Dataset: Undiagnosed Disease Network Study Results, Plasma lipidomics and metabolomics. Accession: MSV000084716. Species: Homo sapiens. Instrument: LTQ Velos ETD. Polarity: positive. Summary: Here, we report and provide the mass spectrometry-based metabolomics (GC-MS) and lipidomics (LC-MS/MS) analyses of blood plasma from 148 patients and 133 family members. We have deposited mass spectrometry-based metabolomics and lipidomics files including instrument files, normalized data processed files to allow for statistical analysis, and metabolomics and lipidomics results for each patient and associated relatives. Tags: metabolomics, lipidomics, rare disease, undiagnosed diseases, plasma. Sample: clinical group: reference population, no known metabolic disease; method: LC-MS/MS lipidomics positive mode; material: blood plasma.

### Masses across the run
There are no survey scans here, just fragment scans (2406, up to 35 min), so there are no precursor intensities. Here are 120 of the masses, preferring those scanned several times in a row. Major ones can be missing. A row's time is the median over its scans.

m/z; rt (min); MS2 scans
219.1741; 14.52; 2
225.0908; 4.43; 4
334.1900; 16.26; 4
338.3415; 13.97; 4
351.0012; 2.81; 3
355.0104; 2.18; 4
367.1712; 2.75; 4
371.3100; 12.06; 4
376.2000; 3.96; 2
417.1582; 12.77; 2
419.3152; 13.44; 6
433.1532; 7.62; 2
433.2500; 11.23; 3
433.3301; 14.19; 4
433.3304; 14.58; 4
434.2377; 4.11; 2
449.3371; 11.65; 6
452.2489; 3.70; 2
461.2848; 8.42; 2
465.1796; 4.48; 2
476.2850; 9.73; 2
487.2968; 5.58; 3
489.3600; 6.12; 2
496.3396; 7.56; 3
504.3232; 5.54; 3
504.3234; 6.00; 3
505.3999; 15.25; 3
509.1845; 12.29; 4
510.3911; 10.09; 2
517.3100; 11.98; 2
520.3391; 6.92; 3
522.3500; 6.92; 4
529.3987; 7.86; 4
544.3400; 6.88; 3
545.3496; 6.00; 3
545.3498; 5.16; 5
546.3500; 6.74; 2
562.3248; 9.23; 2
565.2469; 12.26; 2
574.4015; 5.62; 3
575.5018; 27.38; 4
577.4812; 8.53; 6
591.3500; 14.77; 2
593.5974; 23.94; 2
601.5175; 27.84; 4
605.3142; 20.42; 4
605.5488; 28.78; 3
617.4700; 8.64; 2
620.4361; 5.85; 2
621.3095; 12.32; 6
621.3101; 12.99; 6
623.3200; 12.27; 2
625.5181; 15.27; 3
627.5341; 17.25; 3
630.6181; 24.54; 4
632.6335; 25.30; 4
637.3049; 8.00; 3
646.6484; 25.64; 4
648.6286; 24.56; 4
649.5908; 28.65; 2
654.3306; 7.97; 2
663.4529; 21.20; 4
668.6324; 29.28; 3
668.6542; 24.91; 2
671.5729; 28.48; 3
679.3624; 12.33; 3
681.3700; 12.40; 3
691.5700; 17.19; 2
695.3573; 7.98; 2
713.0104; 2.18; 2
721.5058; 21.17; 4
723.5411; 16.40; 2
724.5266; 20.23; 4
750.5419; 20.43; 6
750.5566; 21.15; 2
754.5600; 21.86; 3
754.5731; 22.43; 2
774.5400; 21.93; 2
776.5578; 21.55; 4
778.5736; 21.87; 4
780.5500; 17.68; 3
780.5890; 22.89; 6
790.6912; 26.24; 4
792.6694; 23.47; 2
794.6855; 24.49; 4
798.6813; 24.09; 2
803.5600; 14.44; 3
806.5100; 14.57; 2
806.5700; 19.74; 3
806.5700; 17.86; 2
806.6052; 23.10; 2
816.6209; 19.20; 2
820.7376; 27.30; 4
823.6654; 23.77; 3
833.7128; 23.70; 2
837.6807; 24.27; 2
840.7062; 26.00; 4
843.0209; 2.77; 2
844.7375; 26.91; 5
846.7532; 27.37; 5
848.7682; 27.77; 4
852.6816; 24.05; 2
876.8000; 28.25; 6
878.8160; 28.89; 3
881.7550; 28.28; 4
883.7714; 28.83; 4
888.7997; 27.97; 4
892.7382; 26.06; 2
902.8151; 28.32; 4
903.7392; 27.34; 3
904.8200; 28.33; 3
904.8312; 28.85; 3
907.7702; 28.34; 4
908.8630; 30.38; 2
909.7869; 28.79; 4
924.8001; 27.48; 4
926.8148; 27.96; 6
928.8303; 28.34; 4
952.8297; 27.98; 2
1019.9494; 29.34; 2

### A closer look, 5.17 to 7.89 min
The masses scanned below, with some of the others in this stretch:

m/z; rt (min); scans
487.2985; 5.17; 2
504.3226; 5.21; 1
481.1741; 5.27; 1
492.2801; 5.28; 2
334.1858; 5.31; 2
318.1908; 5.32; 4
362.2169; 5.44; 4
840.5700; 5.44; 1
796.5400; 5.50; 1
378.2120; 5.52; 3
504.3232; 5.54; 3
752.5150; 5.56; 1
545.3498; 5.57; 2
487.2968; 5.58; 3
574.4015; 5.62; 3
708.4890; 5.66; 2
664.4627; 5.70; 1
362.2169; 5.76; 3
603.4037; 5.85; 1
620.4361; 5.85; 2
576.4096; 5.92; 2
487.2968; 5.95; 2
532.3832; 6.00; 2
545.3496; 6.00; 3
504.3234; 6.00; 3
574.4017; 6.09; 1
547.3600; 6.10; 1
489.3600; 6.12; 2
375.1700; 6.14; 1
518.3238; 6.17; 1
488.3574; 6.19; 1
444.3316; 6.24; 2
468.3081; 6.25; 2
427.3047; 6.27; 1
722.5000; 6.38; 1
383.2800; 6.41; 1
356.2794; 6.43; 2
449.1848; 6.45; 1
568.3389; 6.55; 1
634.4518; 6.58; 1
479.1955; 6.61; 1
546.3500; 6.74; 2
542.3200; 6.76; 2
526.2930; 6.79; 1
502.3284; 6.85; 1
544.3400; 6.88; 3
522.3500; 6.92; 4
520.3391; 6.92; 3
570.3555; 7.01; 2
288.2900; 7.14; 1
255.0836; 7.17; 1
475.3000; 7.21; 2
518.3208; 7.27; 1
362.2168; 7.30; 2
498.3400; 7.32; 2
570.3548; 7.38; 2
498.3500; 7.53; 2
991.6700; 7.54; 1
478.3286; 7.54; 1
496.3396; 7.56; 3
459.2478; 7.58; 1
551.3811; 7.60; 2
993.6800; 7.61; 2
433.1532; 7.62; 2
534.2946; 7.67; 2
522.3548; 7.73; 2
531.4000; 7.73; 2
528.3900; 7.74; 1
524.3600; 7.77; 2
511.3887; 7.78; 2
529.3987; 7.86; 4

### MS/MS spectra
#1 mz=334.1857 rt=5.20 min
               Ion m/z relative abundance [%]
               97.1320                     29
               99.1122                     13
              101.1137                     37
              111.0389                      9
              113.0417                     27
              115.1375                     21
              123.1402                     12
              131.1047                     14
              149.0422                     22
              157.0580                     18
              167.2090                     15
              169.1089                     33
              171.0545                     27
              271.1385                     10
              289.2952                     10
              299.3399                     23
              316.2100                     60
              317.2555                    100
Ion formula C15H28NO7+; adduct and structure open. This scan alone may not settle the call. Some main peaks are unassigned, so the spectrum may be mixed.

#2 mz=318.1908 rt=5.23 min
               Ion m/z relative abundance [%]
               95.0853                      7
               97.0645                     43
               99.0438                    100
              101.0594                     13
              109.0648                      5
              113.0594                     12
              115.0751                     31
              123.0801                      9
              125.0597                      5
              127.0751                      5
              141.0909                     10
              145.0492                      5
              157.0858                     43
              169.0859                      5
Ion C15H28NO6+, likely [M+NH4]+ of C15H24O6; structure open. Estimated probability 0.87.
Structure candidates for C15H24O6 [M+NH4]+, most likely first:
- CC=COC1C(C2COC(C)(C)O2)OC2OC(C)(C)OC21 0.11
- not listed 0.89
Fragment ions:
- 169.0859: C9H13O3+
- 157.0858: C8H13O3+
- 145.0492: C6H9O4+
- 141.0909: C8H13O2+
- 127.0751: C7H11O2+
- 125.0597: C7H9O2+
- 123.0801: C8H11O+
- 115.0751: C6H11O2+
- 113.0594: C6H9O2+
- 109.0648: C7H9O+
- 101.0594: C5H9O2+
- 99.0438: C5H7O2+
- 97.0645: C6H9O+
- 95.0853: C7H11+

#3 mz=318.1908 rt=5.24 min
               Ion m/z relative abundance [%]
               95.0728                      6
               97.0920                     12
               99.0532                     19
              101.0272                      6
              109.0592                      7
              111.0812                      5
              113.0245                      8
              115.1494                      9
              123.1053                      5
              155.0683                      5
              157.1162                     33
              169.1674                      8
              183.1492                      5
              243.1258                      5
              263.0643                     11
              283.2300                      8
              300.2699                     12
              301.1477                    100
Ion formula C15H28NO6+; adduct and structure open. This scan alone may not settle the call. Some main peaks are unassigned, so the spectrum may be mixed.

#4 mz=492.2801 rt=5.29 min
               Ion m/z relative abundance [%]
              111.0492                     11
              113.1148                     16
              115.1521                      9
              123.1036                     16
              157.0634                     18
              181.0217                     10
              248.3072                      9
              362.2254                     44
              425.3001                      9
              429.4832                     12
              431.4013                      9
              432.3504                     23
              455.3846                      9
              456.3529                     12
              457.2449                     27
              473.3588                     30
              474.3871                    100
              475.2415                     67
Ion formula C23H42NO10+; adduct and structure open. This scan alone may not settle the call.

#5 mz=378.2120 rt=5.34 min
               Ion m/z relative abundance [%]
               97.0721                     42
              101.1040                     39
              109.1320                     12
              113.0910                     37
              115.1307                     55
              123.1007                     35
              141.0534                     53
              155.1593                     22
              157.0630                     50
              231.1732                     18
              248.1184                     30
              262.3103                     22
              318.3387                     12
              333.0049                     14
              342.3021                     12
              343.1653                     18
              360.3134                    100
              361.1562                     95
Ion formula probably C17H32NO8+. This scan alone may not settle the call. Some main peaks are unassigned, so the spectrum may be mixed.

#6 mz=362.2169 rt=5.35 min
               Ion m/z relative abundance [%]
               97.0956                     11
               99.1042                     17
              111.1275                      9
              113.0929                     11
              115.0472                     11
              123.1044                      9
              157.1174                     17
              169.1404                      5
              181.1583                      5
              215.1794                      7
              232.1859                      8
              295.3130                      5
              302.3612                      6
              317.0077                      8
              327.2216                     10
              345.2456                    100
Ion formula C17H32NO7+; adduct and structure open. This scan alone may not settle the call.

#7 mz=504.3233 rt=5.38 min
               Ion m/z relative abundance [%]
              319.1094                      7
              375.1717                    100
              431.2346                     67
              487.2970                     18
Ion formula probably C29H47NO4P+. Estimated probability 0.59.
Structure candidates for C29H43O4P [M+NH4]+, most likely first:
- CC(C)(C)c1cc2c(c(C(C)(C)C)c1)OP(=O)(O)Oc1c(cc(C(C)(C)C)cc1C(C)(C)C)C2 0.47
- not listed 0.53
Fragment ions:
- 487.2970: C29H44O4P+ (loss of NH3)
- 431.2346: C25H36O4P+ (loss of C4H11N)
- 375.1717: C21H28O4P+
- 319.1094: C17H20O4P+

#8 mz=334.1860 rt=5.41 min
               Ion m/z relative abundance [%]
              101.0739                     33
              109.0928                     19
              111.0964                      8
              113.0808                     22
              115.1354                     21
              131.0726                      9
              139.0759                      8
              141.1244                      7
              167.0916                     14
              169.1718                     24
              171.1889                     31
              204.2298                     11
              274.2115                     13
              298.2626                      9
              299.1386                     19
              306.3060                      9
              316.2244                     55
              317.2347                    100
Ion formula C15H28NO7+; adduct and structure open. This scan alone may not settle the call. Some main peaks are unassigned, so the spectrum may be mixed.

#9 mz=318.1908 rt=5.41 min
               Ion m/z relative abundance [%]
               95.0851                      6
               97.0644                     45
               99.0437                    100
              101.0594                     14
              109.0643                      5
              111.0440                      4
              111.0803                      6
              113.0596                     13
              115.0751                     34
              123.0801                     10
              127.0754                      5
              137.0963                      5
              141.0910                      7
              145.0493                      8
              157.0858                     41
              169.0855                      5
Ion C15H28NO6+, likely [M+NH4]+ of C15H24O6; structure open. Estimated probability 0.87.
Structure candidates for C15H24O6 [M+NH4]+, most likely first:
- CC=COC1C(C2COC(C)(C)O2)OC2OC(C)(C)OC21 0.11
- not listed 0.89
Fragment ions:
- 169.0855: C9H13O3+
- 157.0858: C8H13O3+
- 145.0493: C6H9O4+
- 141.0910: C8H13O2+
- 137.0963: C9H13O+
- 127.0754: C7H11O2+
- 123.0801: C8H11O+
- 115.0751: C6H11O2+
- 113.0596: C6H9O2+
- 111.0803: C7H11O+
- 111.0440: C6H7O2+
- 109.0643: C7H9O+
- 101.0594: C5H9O2+
- 99.0437: C5H7O2+
- 97.0644: C6H9O+
- 95.0851: C7H11+

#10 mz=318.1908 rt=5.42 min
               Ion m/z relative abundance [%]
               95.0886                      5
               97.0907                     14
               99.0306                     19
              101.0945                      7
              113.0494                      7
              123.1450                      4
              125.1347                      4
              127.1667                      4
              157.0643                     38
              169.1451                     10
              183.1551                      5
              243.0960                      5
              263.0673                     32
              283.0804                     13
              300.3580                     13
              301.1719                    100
Ion formula C15H28NO6+; adduct and structure open. This scan alone may not settle the call. Some main peaks are unassigned, so the spectrum may be mixed.

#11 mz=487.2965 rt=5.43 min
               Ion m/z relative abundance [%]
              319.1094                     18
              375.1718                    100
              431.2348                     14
[M+H]+ of C29H43O4P; best candidate, uncertain: CC(C)(C)c1cc2c(c(C(C)(C)C)c1)OP(=O)(O)Oc1c(cc(C(C)(C)C)cc1C(C)(C)C)C2. Estimated probability 0.54.
Structure candidates for C29H43O4P [M+H]+, most likely first:
- CC(C)(C)c1cc2c(c(C(C)(C)C)c1)OP(=O)(O)Oc1c(cc(C(C)(C)C)cc1C(C)(C)C)C2 0.54
- CC(C)(C)c1ccc2c(C(C)(C)C)c1Cc1c(C(C)(C)C)ccc(c1C(C)(C)C)OP(=O)(O)O2 0.04
- COP1(=O)Oc2c(cc(C(C)(C)C)cc2C(C)(C)C)-c2cc(C(C)(C)C)cc(C(C)(C)C)c2O1 0.04
- CC(C)(C)c1cc2c(c(C(C)(C)C)c1)Cc1c(cc(C(C)(C)C)cc1C(C)(C)C)OP(=O)(O)O2 0.04
- not listed 0.34
Fragment ions:
- 431.2348: C25H36O4P+ (loss of C4H8)
- 375.1718: C21H28O4P+
- 319.1094: C17H20O4P+

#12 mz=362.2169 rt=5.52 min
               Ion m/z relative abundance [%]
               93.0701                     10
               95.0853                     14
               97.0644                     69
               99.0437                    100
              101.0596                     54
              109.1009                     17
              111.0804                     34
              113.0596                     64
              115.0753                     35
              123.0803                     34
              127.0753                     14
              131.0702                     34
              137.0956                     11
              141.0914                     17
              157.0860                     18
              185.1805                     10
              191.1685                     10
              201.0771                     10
Ion C17H32NO7+, likely [M+NH4]+ of C17H28O7; structure open. Estimated probability 0.78.
Fragment ions:
- 157.0860: C8H13O3+
- 141.0914: C8H13O2+
- 137.0956: C9H13O+
- 131.0702: C6H11O3+
- 127.0753: C7H11O2+
- 123.0803: C8H11O+
- 115.0753: C6H11O2+
- 113.0596: C6H9O2+
- 111.0804: C7H11O+
- 109.1009: C8H13+
- 101.0596: C5H9O2+
- 99.0437: C5H7O2+
- 97.0644: C6H9O+
- 95.0853: C7H11+
- 93.0701: C7H9+

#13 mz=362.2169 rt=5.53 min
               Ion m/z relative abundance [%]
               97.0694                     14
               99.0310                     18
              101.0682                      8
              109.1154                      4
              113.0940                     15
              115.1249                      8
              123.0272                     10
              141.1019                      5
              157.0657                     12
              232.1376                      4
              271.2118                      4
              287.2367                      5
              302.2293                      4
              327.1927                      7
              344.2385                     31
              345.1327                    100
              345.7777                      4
Ion formula C17H32NO7+; adduct and structure open. This scan alone may not settle the call.

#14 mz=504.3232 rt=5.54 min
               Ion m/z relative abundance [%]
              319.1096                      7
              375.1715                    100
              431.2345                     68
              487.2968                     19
Appears at about the same time as scan 11, and together they fit one molecule, C29H43O4P, as [M+H]+ there and [M+NH4]+ here. The ion is then C29H47NO4P+.
Structure candidates for C29H43O4P [M+NH4]+, most likely first:
- CC(C)(C)c1cc2c(c(C(C)(C)C)c1)OP(=O)(O)Oc1c(cc(C(C)(C)C)cc1C(C)(C)C)C2 0.47
- not listed 0.53
Fragment ions:
- 487.2968: C29H44O4P+ (loss of NH3)
- 431.2345: C25H36O4P+ (loss of C4H11N)
- 375.1715: C21H28O4P+
- 319.1096: C17H20O4P+

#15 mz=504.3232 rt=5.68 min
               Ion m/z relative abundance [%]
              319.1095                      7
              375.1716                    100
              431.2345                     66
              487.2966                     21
This mass peaks at the same time as that of scan 11, and together they fit one molecule, C29H43O4P, as [M+H]+ there and [M+NH4]+ here. The ion is then C29H47NO4P+.
Structure candidates for C29H43O4P [M+NH4]+, most likely first:
- CC(C)(C)c1cc2c(c(C(C)(C)C)c1)OP(=O)(O)Oc1c(cc(C(C)(C)C)cc1C(C)(C)C)C2 0.47
- not listed 0.53
Fragment ions:
- 487.2966: C29H44O4P+ (loss of NH3)
- 431.2345: C25H36O4P+ (loss of C4H11N)
- 375.1716: C21H28O4P+
- 319.1095: C17H20O4P+

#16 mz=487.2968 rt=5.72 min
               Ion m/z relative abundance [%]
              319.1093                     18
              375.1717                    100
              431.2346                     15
[M+H]+ of C29H43O4P; best candidate, uncertain: CC(C)(C)c1cc2c(c(C(C)(C)C)c1)OP(=O)(O)Oc1c(cc(C(C)(C)C)cc1C(C)(C)C)C2. Estimated probability 0.54. Class: Organic phosphoric acids and derivatives.
Structure candidates for C29H43O4P [M+H]+, most likely first:
- CC(C)(C)c1cc2c(c(C(C)(C)C)c1)OP(=O)(O)Oc1c(cc(C(C)(C)C)cc1C(C)(C)C)C2 0.54
- CC(C)(C)c1ccc2c(C(C)(C)C)c1Cc1c(C(C)(C)C)ccc(c1C(C)(C)C)OP(=O)(O)O2 0.04
- COP1(=O)Oc2c(cc(C(C)(C)C)cc2C(C)(C)C)-c2cc(C(C)(C)C)cc(C(C)(C)C)c2O1 0.04
- CC(C)(C)c1cc2c(c(C(C)(C)C)c1)Cc1c(cc(C(C)(C)C)cc1C(C)(C)C)OP(=O)(O)O2 0.04
- not listed 0.34
Fragment ions:
- 431.2346: C25H36O4P+ (loss of C4H8)
- 375.1717: C21H28O4P+
- 319.1093: C17H20O4P+

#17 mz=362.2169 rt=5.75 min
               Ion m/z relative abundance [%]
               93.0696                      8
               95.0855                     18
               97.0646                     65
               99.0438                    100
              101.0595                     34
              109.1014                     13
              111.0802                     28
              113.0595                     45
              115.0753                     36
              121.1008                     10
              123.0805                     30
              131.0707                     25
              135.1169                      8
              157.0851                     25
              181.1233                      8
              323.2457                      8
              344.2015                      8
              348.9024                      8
Ion C17H32NO7+, likely [M+NH4]+ of C17H28O7; structure open. Estimated probability 0.78.
Fragment ions:
- 157.0851: C8H13O3+
- 135.1169: C10H15+
- 131.0707: C6H11O3+
- 123.0805: C8H11O+
- 121.1008: C9H13+
- 115.0753: C6H11O2+
- 113.0595: C6H9O2+
- 111.0802: C7H11O+
- 109.1014: C8H13+
- 101.0595: C5H9O2+
- 99.0438: C5H7O2+
- 97.0646: C6H9O+
- 95.0855: C7H11+
- 93.0696: C7H9+

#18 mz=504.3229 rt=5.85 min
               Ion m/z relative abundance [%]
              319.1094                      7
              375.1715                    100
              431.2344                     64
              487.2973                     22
Ion formula probably C29H47NO4P+. Estimated probability 0.59.
Structure candidates for C29H43O4P [M+NH4]+, most likely first:
- CC(C)(C)c1cc2c(c(C(C)(C)C)c1)OP(=O)(O)Oc1c(cc(C(C)(C)C)cc1C(C)(C)C)C2 0.47
- not listed 0.53
Fragment ions:
- 487.2973: C29H44O4P+ (loss of NH3)
- 431.2344: C25H36O4P+ (loss of C4H11N)
- 375.1715: C21H28O4P+
- 319.1094: C17H20O4P+

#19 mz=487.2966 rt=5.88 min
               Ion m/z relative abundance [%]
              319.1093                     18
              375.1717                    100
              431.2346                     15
[M+H]+ of C29H43O4P; best candidate, uncertain: CC(C)(C)c1cc2c(c(C(C)(C)C)c1)OP(=O)(O)Oc1c(cc(C(C)(C)C)cc1C(C)(C)C)C2. Estimated probability 0.54.
Structure candidates for C29H43O4P [M+H]+, most likely first:
- CC(C)(C)c1cc2c(c(C(C)(C)C)c1)OP(=O)(O)Oc1c(cc(C(C)(C)C)cc1C(C)(C)C)C2 0.54
- CC(C)(C)c1ccc2c(C(C)(C)C)c1Cc1c(C(C)(C)C)ccc(c1C(C)(C)C)OP(=O)(O)O2 0.04
- COP1(=O)Oc2c(cc(C(C)(C)C)cc2C(C)(C)C)-c2cc(C(C)(C)C)cc(C(C)(C)C)c2O1 0.04
- CC(C)(C)c1cc2c(c(C(C)(C)C)c1)Cc1c(cc(C(C)(C)C)cc1C(C)(C)C)OP(=O)(O)O2 0.04
- not listed 0.34
Fragment ions:
- 431.2346: C25H36O4P+ (loss of C4H8)
- 375.1717: C21H28O4P+
- 319.1093: C17H20O4P+

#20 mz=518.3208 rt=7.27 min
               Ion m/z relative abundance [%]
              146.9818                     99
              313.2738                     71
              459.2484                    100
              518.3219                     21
A weak lead: LPC 16:0, C24H50NO7P, [M+Na]+. Estimated probability 0.64.
Fragment ions:
- 518.3219: precursor
- 459.2484: C21H41NaO7P+ (loss of C3H9N)
- 313.2738: C19H37O3+
- 146.9818: C2H5NaO4P+

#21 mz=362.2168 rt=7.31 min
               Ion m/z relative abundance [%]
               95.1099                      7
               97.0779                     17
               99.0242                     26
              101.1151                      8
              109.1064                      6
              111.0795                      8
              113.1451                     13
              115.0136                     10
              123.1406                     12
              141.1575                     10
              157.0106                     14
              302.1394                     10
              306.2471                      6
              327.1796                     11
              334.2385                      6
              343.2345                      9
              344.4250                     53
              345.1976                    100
Ion formula C17H32NO7+; adduct and structure open. This scan alone may not settle the call.

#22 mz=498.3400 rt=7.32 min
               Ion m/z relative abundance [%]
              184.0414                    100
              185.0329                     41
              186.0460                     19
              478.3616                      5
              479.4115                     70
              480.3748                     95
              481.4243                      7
Ion formula probably C27H48NO7+. This scan alone may not settle the call. Some main peaks are unassigned, so the spectrum may be mixed.

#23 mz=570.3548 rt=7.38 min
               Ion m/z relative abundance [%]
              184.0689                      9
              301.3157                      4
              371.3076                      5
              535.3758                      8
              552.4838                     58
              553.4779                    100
Ion formula C30H53NO7P+; adduct and structure open. This scan alone may not settle the call. Some main peaks are unassigned, so the spectrum may be mixed.

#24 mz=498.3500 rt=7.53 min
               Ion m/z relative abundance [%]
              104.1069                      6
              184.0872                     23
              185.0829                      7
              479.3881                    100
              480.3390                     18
Losses from the precursor: H2O to 480.3390. Fragments with one fitting formula: 104.1069 C5H14NO+. No formula scored well. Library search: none.

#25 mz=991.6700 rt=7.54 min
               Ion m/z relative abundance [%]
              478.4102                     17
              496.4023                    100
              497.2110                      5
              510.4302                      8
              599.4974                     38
Ion formula probably C48H101N2O14P2+. This scan alone may not settle the call. Estimated probability 0.81.
Fragment ions:
- 599.4974: C34H67N2O6+
- 510.4302: C34H56NO2+
- 478.4102: C26H56NO6+

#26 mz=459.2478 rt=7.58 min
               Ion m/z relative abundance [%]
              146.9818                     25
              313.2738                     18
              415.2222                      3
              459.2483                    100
Tentatively C=COP(=O)(O)OCC(O)COC(=O)CCCCCCCCCCCCCCC or a related isomer (C21H41O7P, [M+Na]+). Estimated probability 0.51.
Structure candidates for C21H41O7P [M+Na]+, most likely first:
- C=COP(=O)(O)OCC(O)COC(=O)CCCCCCCCCCCCCCC 0.25
- CCCCCCCCCCCCCCCC(=O)OCC(O)COP1(=O)OCCO1 (in silico) 0.10
- not listed 0.65
Fragment ions:
- 459.2483: precursor
- 415.2222: C19H37NaO6P+ (loss of C2H4O)
- 313.2738: C19H37O3+
- 146.9818: C2H5NaO4P+

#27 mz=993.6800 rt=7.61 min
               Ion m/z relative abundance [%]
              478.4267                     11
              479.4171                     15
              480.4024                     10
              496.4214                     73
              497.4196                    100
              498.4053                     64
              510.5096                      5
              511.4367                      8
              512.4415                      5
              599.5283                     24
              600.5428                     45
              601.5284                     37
Ion formula probably C48H101N2O14P2+. What was isolated is the M+2 isotope of that ion. Estimated probability 0.57.

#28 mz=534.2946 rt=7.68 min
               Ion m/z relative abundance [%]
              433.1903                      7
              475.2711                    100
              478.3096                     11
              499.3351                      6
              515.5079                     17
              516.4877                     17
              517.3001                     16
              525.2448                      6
Ion formula C24H50KNO7P+; adduct and structure open. This scan alone may not settle the call. Some main peaks are unassigned, so the spectrum may be mixed.

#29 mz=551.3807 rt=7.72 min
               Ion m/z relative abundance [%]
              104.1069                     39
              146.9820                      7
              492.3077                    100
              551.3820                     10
Losses from the precursor: C3H9N to 492.3077. Fragments with one fitting formula: 104.1069 C5H14NO+. Possible markers: 104.1069 (choline). No formula scored well. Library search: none.

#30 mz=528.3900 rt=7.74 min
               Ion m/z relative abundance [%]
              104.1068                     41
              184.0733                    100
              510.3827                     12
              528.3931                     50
Fragments with one fitting formula: 104.1068 C5H14NO+. Possible markers: 104.1068 (choline). Tentative formulas, best first: C28H55N3O4P+, score 0.08. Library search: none.

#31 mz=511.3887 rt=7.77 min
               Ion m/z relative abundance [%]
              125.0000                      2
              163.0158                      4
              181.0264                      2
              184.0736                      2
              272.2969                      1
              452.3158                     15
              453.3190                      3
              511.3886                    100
Ion formula probably C32H51N2O3+. Another ion of the same compound would help confirm this. Estimated probability 0.57.
Fragment ions:
- 511.3886: precursor
- 452.3158: C29H42NO3+ (loss of C3H9N)

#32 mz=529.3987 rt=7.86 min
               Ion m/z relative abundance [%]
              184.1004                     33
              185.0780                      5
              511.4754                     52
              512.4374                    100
Ion formula probably C32H53N2O4+. This scan alone may not settle the call. Some main peaks are unassigned, so the spectrum may be mixed.

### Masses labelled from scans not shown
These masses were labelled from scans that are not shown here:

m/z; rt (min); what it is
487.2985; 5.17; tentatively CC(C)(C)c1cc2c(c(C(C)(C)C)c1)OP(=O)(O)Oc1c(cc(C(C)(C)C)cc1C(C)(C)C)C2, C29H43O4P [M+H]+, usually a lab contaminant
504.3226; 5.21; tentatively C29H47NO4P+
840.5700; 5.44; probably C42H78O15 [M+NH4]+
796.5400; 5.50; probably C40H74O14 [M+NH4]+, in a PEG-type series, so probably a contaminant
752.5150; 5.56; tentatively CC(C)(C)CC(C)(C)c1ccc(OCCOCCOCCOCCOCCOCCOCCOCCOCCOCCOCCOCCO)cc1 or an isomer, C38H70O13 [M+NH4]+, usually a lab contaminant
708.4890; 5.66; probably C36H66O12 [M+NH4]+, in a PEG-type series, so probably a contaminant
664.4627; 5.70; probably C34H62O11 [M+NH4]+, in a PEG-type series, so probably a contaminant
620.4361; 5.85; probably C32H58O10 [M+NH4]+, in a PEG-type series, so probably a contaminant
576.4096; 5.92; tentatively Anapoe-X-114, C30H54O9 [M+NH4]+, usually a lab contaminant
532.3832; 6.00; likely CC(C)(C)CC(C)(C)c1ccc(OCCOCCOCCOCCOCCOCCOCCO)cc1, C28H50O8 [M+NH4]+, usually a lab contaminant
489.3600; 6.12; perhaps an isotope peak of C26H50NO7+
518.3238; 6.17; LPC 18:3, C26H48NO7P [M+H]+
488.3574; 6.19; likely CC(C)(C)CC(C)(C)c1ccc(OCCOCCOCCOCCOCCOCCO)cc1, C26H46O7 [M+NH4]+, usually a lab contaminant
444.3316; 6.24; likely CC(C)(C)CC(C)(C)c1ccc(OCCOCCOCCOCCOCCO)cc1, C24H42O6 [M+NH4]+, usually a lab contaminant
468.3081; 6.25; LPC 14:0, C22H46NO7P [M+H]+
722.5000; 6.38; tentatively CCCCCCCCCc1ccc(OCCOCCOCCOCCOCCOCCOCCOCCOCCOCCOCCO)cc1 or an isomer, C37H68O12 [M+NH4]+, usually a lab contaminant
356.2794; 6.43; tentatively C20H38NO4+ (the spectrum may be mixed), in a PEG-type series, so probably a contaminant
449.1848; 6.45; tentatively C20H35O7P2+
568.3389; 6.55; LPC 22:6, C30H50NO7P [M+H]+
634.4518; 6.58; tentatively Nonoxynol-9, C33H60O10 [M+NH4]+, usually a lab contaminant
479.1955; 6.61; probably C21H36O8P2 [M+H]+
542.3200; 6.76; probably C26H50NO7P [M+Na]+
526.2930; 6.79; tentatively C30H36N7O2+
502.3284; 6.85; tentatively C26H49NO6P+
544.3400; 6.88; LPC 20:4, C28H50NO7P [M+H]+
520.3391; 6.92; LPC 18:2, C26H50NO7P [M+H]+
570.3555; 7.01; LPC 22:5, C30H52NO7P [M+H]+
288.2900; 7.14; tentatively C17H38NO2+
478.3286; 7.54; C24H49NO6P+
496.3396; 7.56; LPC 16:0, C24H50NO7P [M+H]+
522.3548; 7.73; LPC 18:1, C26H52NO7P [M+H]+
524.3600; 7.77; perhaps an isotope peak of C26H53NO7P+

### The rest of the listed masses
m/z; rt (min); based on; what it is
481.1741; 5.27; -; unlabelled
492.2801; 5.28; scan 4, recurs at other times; probably C23H42NO10+ (perhaps background, or a peak's tail)
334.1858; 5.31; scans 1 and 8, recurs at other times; probably C15H28NO7+ (the spectrum may be mixed) (perhaps background, or a peak's tail)
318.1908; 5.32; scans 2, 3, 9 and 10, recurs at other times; probably C15H24O6 [M+NH4]+ (perhaps background, or a peak's tail)
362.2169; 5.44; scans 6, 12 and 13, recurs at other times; probably C17H28O7 [M+NH4]+ (perhaps background, or a peak's tail)
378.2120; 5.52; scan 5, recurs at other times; tentatively C17H32NO8+ (the spectrum may be mixed) (perhaps background, or a peak's tail)
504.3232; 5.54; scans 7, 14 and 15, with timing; probably [M+NH4]+ of the molecule that gives 487.2968 (C29H43O4P), usually a lab contaminant
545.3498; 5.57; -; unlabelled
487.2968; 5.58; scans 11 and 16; tentatively CC(C)(C)c1cc2c(c(C(C)(C)C)c1)OP(=O)(O)Oc1c(cc(C(C)(C)C)cc1C(C)(C)C)C2, C29H43O4P [M+H]+, usually a lab contaminant
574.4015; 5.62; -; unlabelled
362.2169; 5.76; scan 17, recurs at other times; probably C17H28O7 [M+NH4]+ (perhaps background, or a peak's tail)
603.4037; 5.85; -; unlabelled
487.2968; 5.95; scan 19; tentatively CC(C)(C)c1cc2c(c(C(C)(C)C)c1)OP(=O)(O)Oc1c(cc(C(C)(C)C)cc1C(C)(C)C)C2, C29H43O4P [M+H]+, usually a lab contaminant
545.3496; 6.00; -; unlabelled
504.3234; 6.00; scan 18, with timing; probably [M+NH4]+ of the molecule that gives 487.2968 (C29H43O4P), usually a lab contaminant
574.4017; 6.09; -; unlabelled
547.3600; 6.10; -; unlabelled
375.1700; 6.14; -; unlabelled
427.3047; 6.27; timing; probably [M+H]+ of the molecule that gives 444.3316 (likely CC(C)(C)CC(C)(C)c1ccc(OCCOCCOCCOCCOCCO)cc1), usually a lab contaminant
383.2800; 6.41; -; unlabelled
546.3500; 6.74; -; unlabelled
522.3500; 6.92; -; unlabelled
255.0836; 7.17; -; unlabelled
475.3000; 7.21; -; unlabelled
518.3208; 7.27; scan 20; tentatively LPC 16:0, C24H50NO7P [M+Na]+
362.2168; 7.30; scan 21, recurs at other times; probably C17H32NO7+ (perhaps background, or a peak's tail)
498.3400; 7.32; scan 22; tentatively C27H48NO7+ (the spectrum may be mixed)
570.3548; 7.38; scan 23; probably C30H53NO7P+ (the spectrum may be mixed)
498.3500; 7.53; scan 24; unlabelled
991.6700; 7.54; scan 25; tentatively C48H101N2O14P2+
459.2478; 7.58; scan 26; tentatively C=COP(=O)(O)OCC(O)COC(=O)CCCCCCCCCCCCCCC or an isomer, C21H41O7P [M+Na]+
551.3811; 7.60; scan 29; unlabelled
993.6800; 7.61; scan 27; perhaps an isotope peak of C48H101N2O14P2+
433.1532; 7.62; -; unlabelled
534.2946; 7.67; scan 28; probably C24H50KNO7P+ (the spectrum may be mixed)
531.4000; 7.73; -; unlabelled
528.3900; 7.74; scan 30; unlabelled
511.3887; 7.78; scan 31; tentatively C32H51N2O3+
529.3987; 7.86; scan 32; tentatively C32H53N2O4+ (the spectrum may be mixed)

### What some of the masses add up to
- At 5.58 min, 2 masses probably come from one molecule, tentatively CC(C)(C)c1cc2c(c(C(C)(C)C)c1)OP(=O)(O)Oc1c(cc(C(C)(C)C)cc1C(C)(C)C)C2 (C29H43O4P), usually a lab contaminant: 487.2968 [M+H]+ and 504.3232 [M+NH4]+.
- At 5.95 min, 2 masses probably come from one molecule, tentatively CC(C)(C)c1cc2c(c(C(C)(C)C)c1)OP(=O)(O)Oc1c(cc(C(C)(C)C)cc1C(C)(C)C)C2 (C29H43O4P), usually a lab contaminant: 487.2968 [M+H]+ and 504.3234 [M+NH4]+.
- At 6.24 min, 2 masses probably come from one molecule, likely CC(C)(C)CC(C)(C)c1ccc(OCCOCCOCCOCCOCCO)cc1 (C24H42O6), usually a lab contaminant: 444.3316 [M+NH4]+ and 427.3047 [M+H]+.